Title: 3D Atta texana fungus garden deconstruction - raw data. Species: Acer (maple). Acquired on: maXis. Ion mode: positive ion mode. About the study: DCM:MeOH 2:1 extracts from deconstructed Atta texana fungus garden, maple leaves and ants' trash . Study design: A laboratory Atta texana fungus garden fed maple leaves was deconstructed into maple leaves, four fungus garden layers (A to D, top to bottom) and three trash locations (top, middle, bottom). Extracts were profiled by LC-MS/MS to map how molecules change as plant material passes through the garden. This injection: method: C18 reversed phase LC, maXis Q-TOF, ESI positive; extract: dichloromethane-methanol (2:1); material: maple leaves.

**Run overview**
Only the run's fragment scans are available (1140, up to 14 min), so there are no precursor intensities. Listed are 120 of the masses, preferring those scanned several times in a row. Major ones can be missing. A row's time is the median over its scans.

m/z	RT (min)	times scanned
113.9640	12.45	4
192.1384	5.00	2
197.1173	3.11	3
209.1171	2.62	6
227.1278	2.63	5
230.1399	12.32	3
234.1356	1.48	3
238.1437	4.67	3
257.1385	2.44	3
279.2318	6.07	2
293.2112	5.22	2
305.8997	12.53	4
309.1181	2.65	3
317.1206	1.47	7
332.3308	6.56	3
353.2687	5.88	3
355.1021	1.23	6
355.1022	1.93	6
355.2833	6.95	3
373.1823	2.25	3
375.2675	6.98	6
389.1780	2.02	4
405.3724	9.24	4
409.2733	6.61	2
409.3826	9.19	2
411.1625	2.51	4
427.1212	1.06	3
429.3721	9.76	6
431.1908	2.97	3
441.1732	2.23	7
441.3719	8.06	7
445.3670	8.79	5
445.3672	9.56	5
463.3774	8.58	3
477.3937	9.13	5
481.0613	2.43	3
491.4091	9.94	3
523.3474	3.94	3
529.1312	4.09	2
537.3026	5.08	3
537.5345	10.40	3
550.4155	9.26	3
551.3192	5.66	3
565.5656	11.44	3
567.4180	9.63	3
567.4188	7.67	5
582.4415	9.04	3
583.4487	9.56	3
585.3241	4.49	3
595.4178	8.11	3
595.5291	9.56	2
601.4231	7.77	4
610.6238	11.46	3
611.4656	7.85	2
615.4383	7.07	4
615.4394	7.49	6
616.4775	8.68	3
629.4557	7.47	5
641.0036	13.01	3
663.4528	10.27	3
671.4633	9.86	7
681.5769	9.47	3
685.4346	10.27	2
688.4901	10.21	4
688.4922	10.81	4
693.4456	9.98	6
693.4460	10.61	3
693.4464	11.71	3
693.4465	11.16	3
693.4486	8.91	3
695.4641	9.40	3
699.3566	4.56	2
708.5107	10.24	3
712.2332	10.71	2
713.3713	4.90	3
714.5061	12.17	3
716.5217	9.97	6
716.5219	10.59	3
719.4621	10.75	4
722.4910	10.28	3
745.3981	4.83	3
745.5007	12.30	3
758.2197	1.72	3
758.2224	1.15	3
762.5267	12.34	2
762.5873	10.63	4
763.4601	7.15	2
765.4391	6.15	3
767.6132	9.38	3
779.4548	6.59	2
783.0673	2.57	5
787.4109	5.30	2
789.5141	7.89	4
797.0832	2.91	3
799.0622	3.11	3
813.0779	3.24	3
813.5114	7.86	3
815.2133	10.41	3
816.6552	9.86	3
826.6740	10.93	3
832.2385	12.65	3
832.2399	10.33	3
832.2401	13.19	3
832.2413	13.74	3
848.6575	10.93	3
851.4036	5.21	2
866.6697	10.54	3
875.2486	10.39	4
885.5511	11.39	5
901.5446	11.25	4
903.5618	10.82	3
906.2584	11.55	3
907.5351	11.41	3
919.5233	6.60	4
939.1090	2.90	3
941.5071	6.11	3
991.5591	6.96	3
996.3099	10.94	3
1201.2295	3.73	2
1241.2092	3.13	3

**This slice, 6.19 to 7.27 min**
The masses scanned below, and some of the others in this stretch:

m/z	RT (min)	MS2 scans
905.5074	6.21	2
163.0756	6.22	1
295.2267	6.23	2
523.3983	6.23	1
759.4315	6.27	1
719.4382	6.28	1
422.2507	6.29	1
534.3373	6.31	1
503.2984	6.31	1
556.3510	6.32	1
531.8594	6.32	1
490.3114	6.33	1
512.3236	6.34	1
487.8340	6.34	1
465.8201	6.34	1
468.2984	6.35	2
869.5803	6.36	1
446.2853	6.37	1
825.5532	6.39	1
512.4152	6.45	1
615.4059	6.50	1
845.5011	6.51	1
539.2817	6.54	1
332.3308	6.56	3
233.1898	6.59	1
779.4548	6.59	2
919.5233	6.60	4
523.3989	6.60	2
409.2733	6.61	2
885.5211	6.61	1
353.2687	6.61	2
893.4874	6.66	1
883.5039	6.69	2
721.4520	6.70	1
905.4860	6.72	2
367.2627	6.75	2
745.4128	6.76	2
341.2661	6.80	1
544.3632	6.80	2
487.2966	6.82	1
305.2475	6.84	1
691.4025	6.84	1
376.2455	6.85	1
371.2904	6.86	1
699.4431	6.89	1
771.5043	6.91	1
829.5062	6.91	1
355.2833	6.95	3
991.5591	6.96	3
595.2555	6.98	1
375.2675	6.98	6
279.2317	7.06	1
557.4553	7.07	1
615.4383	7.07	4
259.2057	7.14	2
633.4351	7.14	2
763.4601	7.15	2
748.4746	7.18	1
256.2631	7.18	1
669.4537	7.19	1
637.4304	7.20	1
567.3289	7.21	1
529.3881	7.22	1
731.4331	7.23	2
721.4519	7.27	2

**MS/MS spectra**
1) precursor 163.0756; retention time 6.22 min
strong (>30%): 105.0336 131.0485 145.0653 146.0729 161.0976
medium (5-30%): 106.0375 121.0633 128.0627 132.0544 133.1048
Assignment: The ion is C10H11O2+.
Annotated peaks:
m/z 146.0729 C10H10O+•
m/z 145.0653 C10H9O+ loss of H2O
m/z 131.0485 C9H7O+ loss of CH4O
m/z 128.0627 C10H8+•
m/z 105.0336 C7H5O+ loss of C3H6O

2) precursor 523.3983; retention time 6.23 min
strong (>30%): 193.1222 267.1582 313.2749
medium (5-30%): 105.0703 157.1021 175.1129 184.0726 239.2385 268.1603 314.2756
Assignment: Ion formula probably C31H55O6+.
Annotated peaks:
m/z 313.2749 C19H37O3+
m/z 267.1582 C15H23O4+
m/z 239.2385 C16H31O+
m/z 193.1222 C12H17O2+
m/z 175.1129 C12H15O+
m/z 157.1021 C12H13+
m/z 105.0703 C8H9+

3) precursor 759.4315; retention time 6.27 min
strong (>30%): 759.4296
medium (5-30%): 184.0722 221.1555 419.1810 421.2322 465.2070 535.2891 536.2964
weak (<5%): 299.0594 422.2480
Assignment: Not annotated.

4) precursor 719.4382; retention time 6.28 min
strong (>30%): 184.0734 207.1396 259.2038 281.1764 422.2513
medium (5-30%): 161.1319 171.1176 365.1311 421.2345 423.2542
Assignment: Small ions: 171.1176 C13H15+, 161.1319 C12H17+.

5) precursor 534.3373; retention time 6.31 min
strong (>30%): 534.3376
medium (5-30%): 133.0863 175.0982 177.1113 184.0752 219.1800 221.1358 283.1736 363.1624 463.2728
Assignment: Small ions: 133.0863 C6H13O3+. Often a marker: 133.0863 (polyethylene glycol unit); isomers are possible.

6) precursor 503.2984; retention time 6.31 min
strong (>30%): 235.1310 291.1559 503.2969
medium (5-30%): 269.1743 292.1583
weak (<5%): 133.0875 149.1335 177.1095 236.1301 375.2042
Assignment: Ion formula probably C27H44NaO7+. This scan alone may not settle the call.
Annotated peaks:
m/z 503.2969 C27H44NaO7+ precursor
m/z 291.1559 C15H24NaO4+
m/z 269.1743 C15H25O4+
m/z 235.1310 C12H20NaO3+
m/z 149.1335 C11H17+

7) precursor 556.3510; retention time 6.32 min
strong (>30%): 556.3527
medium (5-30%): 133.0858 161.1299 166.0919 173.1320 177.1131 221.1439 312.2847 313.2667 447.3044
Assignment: Small ions: 173.1320 C13H17+.

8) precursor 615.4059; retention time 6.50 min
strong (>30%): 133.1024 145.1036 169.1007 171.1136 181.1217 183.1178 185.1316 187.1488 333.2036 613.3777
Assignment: Small ions: 169.1007 C13H13+.

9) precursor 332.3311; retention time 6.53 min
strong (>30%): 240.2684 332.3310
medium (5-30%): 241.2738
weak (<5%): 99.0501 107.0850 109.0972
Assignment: [M]+ of C23H42N: Benzyl-dimethyl-tetradecylammonium, CCCCCCCCCCCCCC[N+](C)(C)Cc1ccccc1, or an isomer much like it. This scan alone may not settle the call.
Annotated peaks:
m/z 240.2684 C16H34N+ loss of C7H8
Structure candidates for C23H42N [M]+, most likely first:
Benzyl-dimethyl-tetradecylammonium, CCCCCCCCCCCCCC[N+](C)(C)Cc1ccccc1 42%
benzyl-dodecyl-diethylazanium, CCCCCCCCCCCC[N+](CC)(CC)Cc1ccccc1 3%
other 55%

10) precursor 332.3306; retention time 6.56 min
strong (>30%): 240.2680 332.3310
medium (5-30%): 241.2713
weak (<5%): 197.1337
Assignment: [M]+ of C23H42N: Benzyl-dimethyl-tetradecylammonium, CCCCCCCCCCCCCC[N+](C)(C)Cc1ccccc1, or an isomer much like it. Class: Benzene and substituted derivatives.
Annotated peaks:
m/z 332.3310 C23H42N+ precursor
m/z 240.2680 C16H34N+ loss of C7H8
Structure candidates for C23H42N [M]+, most likely first:
Benzyl-dimethyl-tetradecylammonium, CCCCCCCCCCCCCC[N+](C)(C)Cc1ccccc1 47%
other 53%

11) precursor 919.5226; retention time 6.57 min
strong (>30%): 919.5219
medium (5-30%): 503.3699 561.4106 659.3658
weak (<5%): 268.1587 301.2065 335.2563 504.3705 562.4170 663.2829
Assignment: Unassigned.

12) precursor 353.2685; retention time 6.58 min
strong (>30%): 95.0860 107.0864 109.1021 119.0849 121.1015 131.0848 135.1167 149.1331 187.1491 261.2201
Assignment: The ion is C21H37O4+.
Annotated peaks:
m/z 187.1491 C14H19+
m/z 149.1331 C11H17+
m/z 135.1167 C10H15+
m/z 131.0848 C10H11+
m/z 121.1015 C9H13+
m/z 119.0849 C9H11+
m/z 109.1021 C8H13+
m/z 107.0864 C8H11+
m/z 95.0860 C7H11+

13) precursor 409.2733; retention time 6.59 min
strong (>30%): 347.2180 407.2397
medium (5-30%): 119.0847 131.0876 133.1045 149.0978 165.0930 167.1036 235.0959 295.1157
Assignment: Ion formula probably C27H37O3+. Some main peaks are unassigned, so the spectrum may be mixed.

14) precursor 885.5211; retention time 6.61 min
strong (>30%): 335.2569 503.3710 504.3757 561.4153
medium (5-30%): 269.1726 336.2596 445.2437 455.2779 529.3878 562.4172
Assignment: Mass differences fit C12H20O10 to 561.4153.

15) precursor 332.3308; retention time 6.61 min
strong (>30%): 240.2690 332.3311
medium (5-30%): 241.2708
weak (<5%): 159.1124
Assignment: [M]+ of C23H42N: Benzyl-dimethyl-tetradecylammonium, CCCCCCCCCCCCCC[N+](C)(C)Cc1ccccc1, or an isomer much like it.
Annotated peaks:
m/z 240.2690 C16H34N+ loss of C7H8
Structure candidates for C23H42N [M]+, most likely first:
Benzyl-dimethyl-tetradecylammonium, CCCCCCCCCCCCCC[N+](C)(C)Cc1ccccc1 47%
benzyl-dodecyl-diethylazanium, CCCCCCCCCCCC[N+](CC)(CC)Cc1ccccc1 3%
other 50%

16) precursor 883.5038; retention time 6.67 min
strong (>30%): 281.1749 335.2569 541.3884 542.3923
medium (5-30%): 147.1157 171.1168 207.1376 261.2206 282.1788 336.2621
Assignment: Likely formula C46H74O16 ([M+H]+, ion C46H75O16+).
Annotated peaks:
m/z 541.3884 C34H53O5+
m/z 335.2569 C21H35O3+
m/z 281.1749 C16H25O4+
m/z 261.2206 C18H29O+
m/z 207.1376 C13H19O2+
m/z 171.1168 C13H15+

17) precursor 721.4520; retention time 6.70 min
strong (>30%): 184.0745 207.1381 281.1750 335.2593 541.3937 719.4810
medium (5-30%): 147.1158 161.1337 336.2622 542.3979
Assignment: Unassigned.

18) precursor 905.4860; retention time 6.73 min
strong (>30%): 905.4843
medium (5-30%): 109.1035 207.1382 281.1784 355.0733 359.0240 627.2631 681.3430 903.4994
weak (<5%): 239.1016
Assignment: Appears at about the same time as scan 16, and the two masses fit one molecule, C46H74O16, as [M+H]+ there and [M+Na]+ here. The ion is then C46H74NaO16+.

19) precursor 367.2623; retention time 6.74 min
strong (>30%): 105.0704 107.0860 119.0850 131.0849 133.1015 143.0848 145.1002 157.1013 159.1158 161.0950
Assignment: The ion is C25H35O2+.
Annotated peaks:
m/z 157.1013 C12H13+
m/z 143.0848 C11H11+
m/z 133.1015 C10H13+
m/z 131.0849 C10H11+
m/z 119.0850 C9H11+
m/z 107.0860 C8H11+
m/z 105.0704 C8H9+

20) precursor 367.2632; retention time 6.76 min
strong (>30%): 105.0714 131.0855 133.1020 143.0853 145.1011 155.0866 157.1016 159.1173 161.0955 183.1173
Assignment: The ion is C25H35O2+.
Annotated peaks:
m/z 183.1173 C14H15+ loss of C11H20O2
m/z 161.0955 C11H13O+
m/z 159.1173 C12H15+
m/z 157.1016 C12H13+
m/z 155.0866 C12H11+
m/z 145.1011 C11H13+
m/z 143.0853 C11H11+
m/z 133.1020 C10H13+
m/z 131.0855 C10H11+

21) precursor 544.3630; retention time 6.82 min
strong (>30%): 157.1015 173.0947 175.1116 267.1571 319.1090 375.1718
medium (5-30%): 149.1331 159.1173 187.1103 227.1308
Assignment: Ion formula probably C32H50NO6+.

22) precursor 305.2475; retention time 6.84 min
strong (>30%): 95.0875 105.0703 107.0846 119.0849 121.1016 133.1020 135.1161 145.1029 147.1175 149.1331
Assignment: The ion is C20H33O2+.
Annotated peaks:
m/z 149.1331 C11H17+ loss of C9H16O2
m/z 147.1175 C11H15+ loss of C9H18O2
m/z 135.1161 C10H15+ loss of C10H18O2
m/z 133.1020 C10H13+ loss of C10H20O2
m/z 121.1016 C9H13+ loss of C11H20O2
m/z 119.0849 C9H11+ loss of C11H22O2
m/z 105.0703 C8H9+

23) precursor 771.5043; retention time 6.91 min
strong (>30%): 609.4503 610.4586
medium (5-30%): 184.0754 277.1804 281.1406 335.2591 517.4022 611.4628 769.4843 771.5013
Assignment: Not annotated.

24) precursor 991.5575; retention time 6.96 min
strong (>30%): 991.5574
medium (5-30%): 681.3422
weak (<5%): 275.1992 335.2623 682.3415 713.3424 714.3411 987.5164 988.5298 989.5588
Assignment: No confident match or formula.

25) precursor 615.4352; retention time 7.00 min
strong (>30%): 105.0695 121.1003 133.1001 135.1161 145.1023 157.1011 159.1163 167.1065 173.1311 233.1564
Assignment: Ion formula probably C36H59N2O6+.
Annotated peaks:
m/z 167.1065 C10H15O2+
m/z 159.1163 C12H15+
m/z 157.1011 C12H13+
m/z 145.1023 C11H13+
m/z 135.1161 C10H15+
m/z 121.1003 C9H13+
m/z 105.0695 C8H9+

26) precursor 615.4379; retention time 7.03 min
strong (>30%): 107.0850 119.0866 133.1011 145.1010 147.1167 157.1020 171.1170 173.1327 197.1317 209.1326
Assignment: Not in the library, but it fragments like Antheraxanthin (CC(C=CC=C(C)C=CC1=C(C)CC(O)CC1(C)C)=CC=CC=C(C)C=CC=C(C)C=CC12OC1(C)CC(O)CC2(C)C) offset by +30.0106 = +CH2O. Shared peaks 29, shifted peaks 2. That gives C41H58O4 ([M+H]+). The link is tentative.
Annotated peaks:
m/z 209.1326 C16H17+
m/z 173.1327 C13H17+
m/z 171.1170 C13H15+
m/z 157.1020 C12H13+
m/z 147.1167 C11H15+
m/z 145.1010 C11H13+
m/z 133.1011 C10H13+
m/z 119.0866 C9H11+
m/z 107.0850 C8H11+

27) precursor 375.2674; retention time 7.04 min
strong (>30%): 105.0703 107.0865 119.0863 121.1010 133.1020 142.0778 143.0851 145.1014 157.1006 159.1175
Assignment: Ion formula probably C27H35O+. This scan alone may not settle the call.
Annotated peaks:
m/z 159.1175 C12H15+
m/z 157.1006 C12H13+
m/z 145.1014 C11H13+
m/z 143.0851 C11H11+
m/z 142.0778 C11H10+•
m/z 133.1020 C10H13+
m/z 121.1010 C9H13+
m/z 119.0863 C9H11+
m/z 107.0865 C8H11+
m/z 105.0703 C8H9+
Structure candidates, most likely first:
3-hydroxy-10'-apo-alpha-carotenal, CC(C=CC=O)=CC=CC=C(C)C=CC=C(C)C=CC1C(C)=CC(O)CC1(C)C as [M+H-H2O]+ 8%
CC(C=CC=O)=CC=CC=C(C)C=CC=C(C)C=CC1C(C)=CC=CC1(C)C as [M+H]+ (in silico) 5%
other 87%

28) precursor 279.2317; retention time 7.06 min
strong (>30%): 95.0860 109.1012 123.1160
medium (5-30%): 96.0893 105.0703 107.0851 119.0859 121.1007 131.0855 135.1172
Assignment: Tentatively the lipid FA 18:3 (C18H30O2, [M+H]+).
Annotated peaks:
m/z 135.1172 C10H15+ loss of C8H16O2
m/z 131.0855 C10H11+
m/z 123.1160 C9H15+ loss of C9H16O2
m/z 121.1007 C9H13+ loss of C9H18O2
m/z 119.0859 C9H11+ loss of C9H20O2
m/z 109.1012 C8H13+ loss of C10H18O2
m/z 107.0851 C8H11+ loss of C10H20O2
m/z 105.0703 C8H9+ loss of C10H22O2
m/z 95.0860 C7H11+ loss of C11H20O2

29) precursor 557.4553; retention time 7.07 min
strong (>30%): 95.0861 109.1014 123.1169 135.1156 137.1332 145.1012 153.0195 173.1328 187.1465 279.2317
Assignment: Appears at about the same time as scan 28, and together they fit one molecule, C18H30O2, as [M+H]+ there and [2M+H]+ here. So this ion is probably C36H61O4+.
Annotated peaks:
m/z 279.2317 C18H31O2+
m/z 173.1328 C13H17+
m/z 145.1012 C11H13+
m/z 137.1332 C10H17+
m/z 123.1169 C9H15+
m/z 109.1014 C8H13+
m/z 95.0861 C7H11+

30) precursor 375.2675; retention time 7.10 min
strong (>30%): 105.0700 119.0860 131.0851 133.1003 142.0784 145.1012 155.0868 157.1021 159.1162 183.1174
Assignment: Ion formula probably C27H35O+. This scan alone may not settle the call.
Annotated peaks:
m/z 183.1174 C14H15+ loss of C13H20O
m/z 159.1162 C12H15+
m/z 157.1021 C12H13+
m/z 145.1012 C11H13+
m/z 142.0784 C11H10+•
m/z 133.1003 C10H13+
m/z 131.0851 C10H11+
m/z 119.0860 C9H11+
m/z 105.0700 C8H9+
Structure candidates, most likely first:
3-hydroxy-10'-apo-alpha-carotenal, CC(C=CC=O)=CC=CC=C(C)C=CC=C(C)C=CC1C(C)=CC(O)CC1(C)C as [M+H-H2O]+ 8%
CC(C=CC=O)=CC=CC=C(C)C=CC=C(C)C=CC1C(C)=CC=CC1(C)C as [M+H]+ (in silico) 5%
other 87%

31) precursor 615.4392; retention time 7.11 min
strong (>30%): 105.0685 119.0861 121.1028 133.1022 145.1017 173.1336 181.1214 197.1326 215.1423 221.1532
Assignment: Ion formula probably C41H59O4+.
Annotated peaks:
m/z 221.1532 C14H21O2+
m/z 215.1423 C15H19O+
m/z 197.1326 C15H17+
m/z 173.1336 C13H17+
m/z 145.1017 C11H13+
m/z 133.1022 C10H13+
m/z 119.0861 C9H11+

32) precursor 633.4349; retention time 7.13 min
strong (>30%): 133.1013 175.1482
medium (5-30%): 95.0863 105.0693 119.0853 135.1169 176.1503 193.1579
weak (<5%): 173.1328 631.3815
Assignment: Ion formula probably C37H61O8+.
Annotated peaks:
m/z 175.1482 C13H19+
m/z 173.1328 C13H17+
m/z 135.1169 C10H15+
m/z 133.1013 C10H13+
m/z 119.0853 C9H11+
m/z 105.0693 C8H9+
m/z 95.0863 C7H11+

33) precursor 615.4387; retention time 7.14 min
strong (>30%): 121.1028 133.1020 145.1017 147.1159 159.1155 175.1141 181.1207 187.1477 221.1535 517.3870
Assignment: Small ions: 145.1017 C11H13+, 133.1020 C10H13+.

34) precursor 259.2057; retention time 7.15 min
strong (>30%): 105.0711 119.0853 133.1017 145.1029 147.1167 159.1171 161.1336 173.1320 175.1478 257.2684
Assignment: Ion formula probably C18H27O+. This scan alone may not settle the call.

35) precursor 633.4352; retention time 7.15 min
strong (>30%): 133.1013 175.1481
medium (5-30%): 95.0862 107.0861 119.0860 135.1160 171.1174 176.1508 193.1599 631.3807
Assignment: Ion formula probably C37H61O8+.
Annotated peaks:
m/z 193.1599 C13H21O+
m/z 175.1481 C13H19+
m/z 171.1174 C13H15+
m/z 135.1160 C10H15+
m/z 133.1013 C10H13+
m/z 119.0860 C9H11+
m/z 107.0861 C8H11+
m/z 95.0862 C7H11+

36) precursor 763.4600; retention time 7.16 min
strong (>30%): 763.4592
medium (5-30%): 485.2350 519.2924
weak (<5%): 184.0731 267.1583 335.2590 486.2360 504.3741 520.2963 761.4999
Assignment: Likely formula C40H68O12 ([M+Na]+, ion C40H68NaO12+).
Annotated peaks:
m/z 763.4592 C40H68NaO12+ precursor
m/z 519.2924 C27H44NaO8+
m/z 485.2350 C22H38NaO10+
m/z 335.2590 C21H35O3+

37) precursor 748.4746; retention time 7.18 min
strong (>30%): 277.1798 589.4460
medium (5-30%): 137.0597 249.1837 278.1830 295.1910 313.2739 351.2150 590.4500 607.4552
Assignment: Ion formula probably C38H71NO11P+.
Annotated peaks:
m/z 607.4552 C36H63O7+ loss of C2H8NO4P
m/z 589.4460 C36H61O6+
m/z 313.2739 C19H37O3+
m/z 295.1910 C17H27O4+
m/z 277.1798 C17H25O3+
m/z 137.0597 C8H9O2+

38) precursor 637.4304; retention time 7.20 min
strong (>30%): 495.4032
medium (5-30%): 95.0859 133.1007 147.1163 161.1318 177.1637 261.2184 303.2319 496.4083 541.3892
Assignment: Ion formula probably C36H61O9+.
Annotated peaks:
m/z 541.3892 C34H53O5+
m/z 495.4032 C30H55O5+ loss of C6H6O4
m/z 303.2319 C20H31O2+
m/z 177.1637 C13H21+
m/z 161.1318 C12H17+
m/z 147.1163 C11H15+
m/z 133.1007 C10H13+
m/z 95.0859 C7H11+

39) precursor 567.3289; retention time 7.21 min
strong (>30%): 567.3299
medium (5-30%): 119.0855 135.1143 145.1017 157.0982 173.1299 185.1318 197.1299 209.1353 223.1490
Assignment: Ion formula probably C32H48NaO7+.
Annotated peaks:
m/z 567.3299 C32H48NaO7+ precursor
m/z 223.1490 C17H19+
m/z 185.1318 C14H17+
m/z 145.1017 C11H13+
m/z 119.0855 C9H11+

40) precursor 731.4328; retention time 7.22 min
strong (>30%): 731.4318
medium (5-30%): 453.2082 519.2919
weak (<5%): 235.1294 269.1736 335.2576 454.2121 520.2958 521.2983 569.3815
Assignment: Ion formula probably C39H64NaO11+.
Annotated peaks:
m/z 731.4318 C39H64NaO11+ precursor
m/z 569.3815 C33H54NaO6+ loss of C6H10O5
m/z 519.2919 C27H44NaO8+
m/z 453.2082 C21H34NaO9+
m/z 269.1736 C13H26NaO4+

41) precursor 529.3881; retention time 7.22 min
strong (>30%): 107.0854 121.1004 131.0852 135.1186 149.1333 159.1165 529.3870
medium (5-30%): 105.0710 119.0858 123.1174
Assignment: The ion is C33H53O5+.
Annotated peaks:
m/z 529.3870 C33H53O5+ precursor
m/z 159.1165 C12H15+
m/z 149.1333 C11H17+
m/z 131.0852 C10H11+
m/z 123.1174 C9H15+
m/z 121.1004 C9H13+
m/z 119.0858 C9H11+
m/z 107.0854 C8H11+
m/z 105.0710 C8H9+

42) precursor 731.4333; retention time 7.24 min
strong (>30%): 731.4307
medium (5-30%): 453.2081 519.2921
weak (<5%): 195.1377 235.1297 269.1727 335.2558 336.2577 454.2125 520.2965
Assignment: Ion formula probably C39H64NaO11+.
Annotated peaks:
m/z 731.4307 C39H64NaO11+ precursor
m/z 519.2921 C27H44NaO8+
m/z 453.2081 C21H34NaO9+
m/z 335.2558 C19H36NaO3+
m/z 269.1727 C13H26NaO4+
m/z 235.1297 C12H20NaO3+
m/z 195.1377 C12H19O2+

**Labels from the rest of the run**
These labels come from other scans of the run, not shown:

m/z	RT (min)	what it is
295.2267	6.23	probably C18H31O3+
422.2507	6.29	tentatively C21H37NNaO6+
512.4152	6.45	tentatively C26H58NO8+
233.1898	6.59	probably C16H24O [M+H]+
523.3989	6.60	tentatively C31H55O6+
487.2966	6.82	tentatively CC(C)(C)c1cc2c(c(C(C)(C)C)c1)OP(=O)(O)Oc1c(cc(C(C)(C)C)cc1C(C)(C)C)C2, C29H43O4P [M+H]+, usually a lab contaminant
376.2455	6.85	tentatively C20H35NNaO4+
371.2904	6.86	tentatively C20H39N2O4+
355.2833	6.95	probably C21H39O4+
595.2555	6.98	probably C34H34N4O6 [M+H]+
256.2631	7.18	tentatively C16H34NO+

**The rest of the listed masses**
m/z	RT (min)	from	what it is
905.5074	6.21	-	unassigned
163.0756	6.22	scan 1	C10H11O2+
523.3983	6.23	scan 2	tentatively C31H55O6+
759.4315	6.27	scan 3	unassigned
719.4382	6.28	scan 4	unassigned
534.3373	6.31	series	probably a PEG-type polymer or detergent, one of a series 44.026 Da apart in neutral mass
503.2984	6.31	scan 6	tentatively C27H44NaO7+
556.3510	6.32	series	probably a PEG-type polymer or detergent, one of a series 44.026 Da apart in neutral mass
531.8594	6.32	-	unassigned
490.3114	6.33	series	probably a PEG-type polymer or detergent, one of a series 44.026 Da apart in neutral mass
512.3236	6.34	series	probably a PEG-type polymer or detergent, one of a series 44.026 Da apart in neutral mass
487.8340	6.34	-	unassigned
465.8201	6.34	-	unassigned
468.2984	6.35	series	probably a PEG-type polymer or detergent, one of a series 44.026 Da apart in neutral mass
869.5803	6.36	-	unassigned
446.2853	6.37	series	probably a PEG-type polymer or detergent, one of a series 44.026 Da apart in neutral mass
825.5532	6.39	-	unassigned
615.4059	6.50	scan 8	unassigned
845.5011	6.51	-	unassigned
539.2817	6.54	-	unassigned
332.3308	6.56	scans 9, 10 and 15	likely Benzyl-dimethyl-tetradecylammonium or an isomer, C23H42N [M]+, usually a lab contaminant
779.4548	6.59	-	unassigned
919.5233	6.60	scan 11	unassigned
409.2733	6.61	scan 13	tentatively C27H37O3+ (the spectrum may be mixed)
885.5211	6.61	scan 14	unassigned
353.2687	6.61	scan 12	C21H37O4+
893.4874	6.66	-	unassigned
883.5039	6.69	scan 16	probably C46H74O16 [M+H]+
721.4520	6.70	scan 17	unassigned
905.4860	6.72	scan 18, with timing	probably [M+Na]+ of the molecule that gives 883.5039 (C46H74O16)
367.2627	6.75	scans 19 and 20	C25H35O2+
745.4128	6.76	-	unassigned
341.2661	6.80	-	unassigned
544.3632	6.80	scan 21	tentatively C32H50NO6+
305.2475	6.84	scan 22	C20H33O2+
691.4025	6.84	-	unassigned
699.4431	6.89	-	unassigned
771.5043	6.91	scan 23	unassigned
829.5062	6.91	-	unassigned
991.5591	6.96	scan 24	unassigned
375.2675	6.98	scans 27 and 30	tentatively C27H35O+
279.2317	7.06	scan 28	tentatively FA 18:3, C18H30O2 [M+H]+
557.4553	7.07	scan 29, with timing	probably [2M+H]+ of the molecule that gives 279.2317 (tentatively FA 18:3)
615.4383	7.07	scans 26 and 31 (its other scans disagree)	probably C41H58O4 [M+H]+
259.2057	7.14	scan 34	tentatively C18H27O+
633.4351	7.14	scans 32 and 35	tentatively C37H61O8+
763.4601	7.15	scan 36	probably C40H68O12 [M+Na]+
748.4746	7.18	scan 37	tentatively C38H71NO11P+
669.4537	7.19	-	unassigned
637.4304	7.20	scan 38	tentatively C36H61O9+
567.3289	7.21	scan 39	tentatively C32H48NaO7+
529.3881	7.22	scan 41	C33H53O5+
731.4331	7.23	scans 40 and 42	tentatively C39H64NaO11+
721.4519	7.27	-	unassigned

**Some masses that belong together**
- At 6.69 min, 2 masses probably come from one molecule, C46H74O16: 883.5039 [M+H]+ and 905.4860 [M+Na]+.
- At 7.06 min, 2 masses probably come from one molecule, tentatively FA 18:3 (C18H30O2): 279.2317 [M+H]+ and 557.4553 [2M+H]+.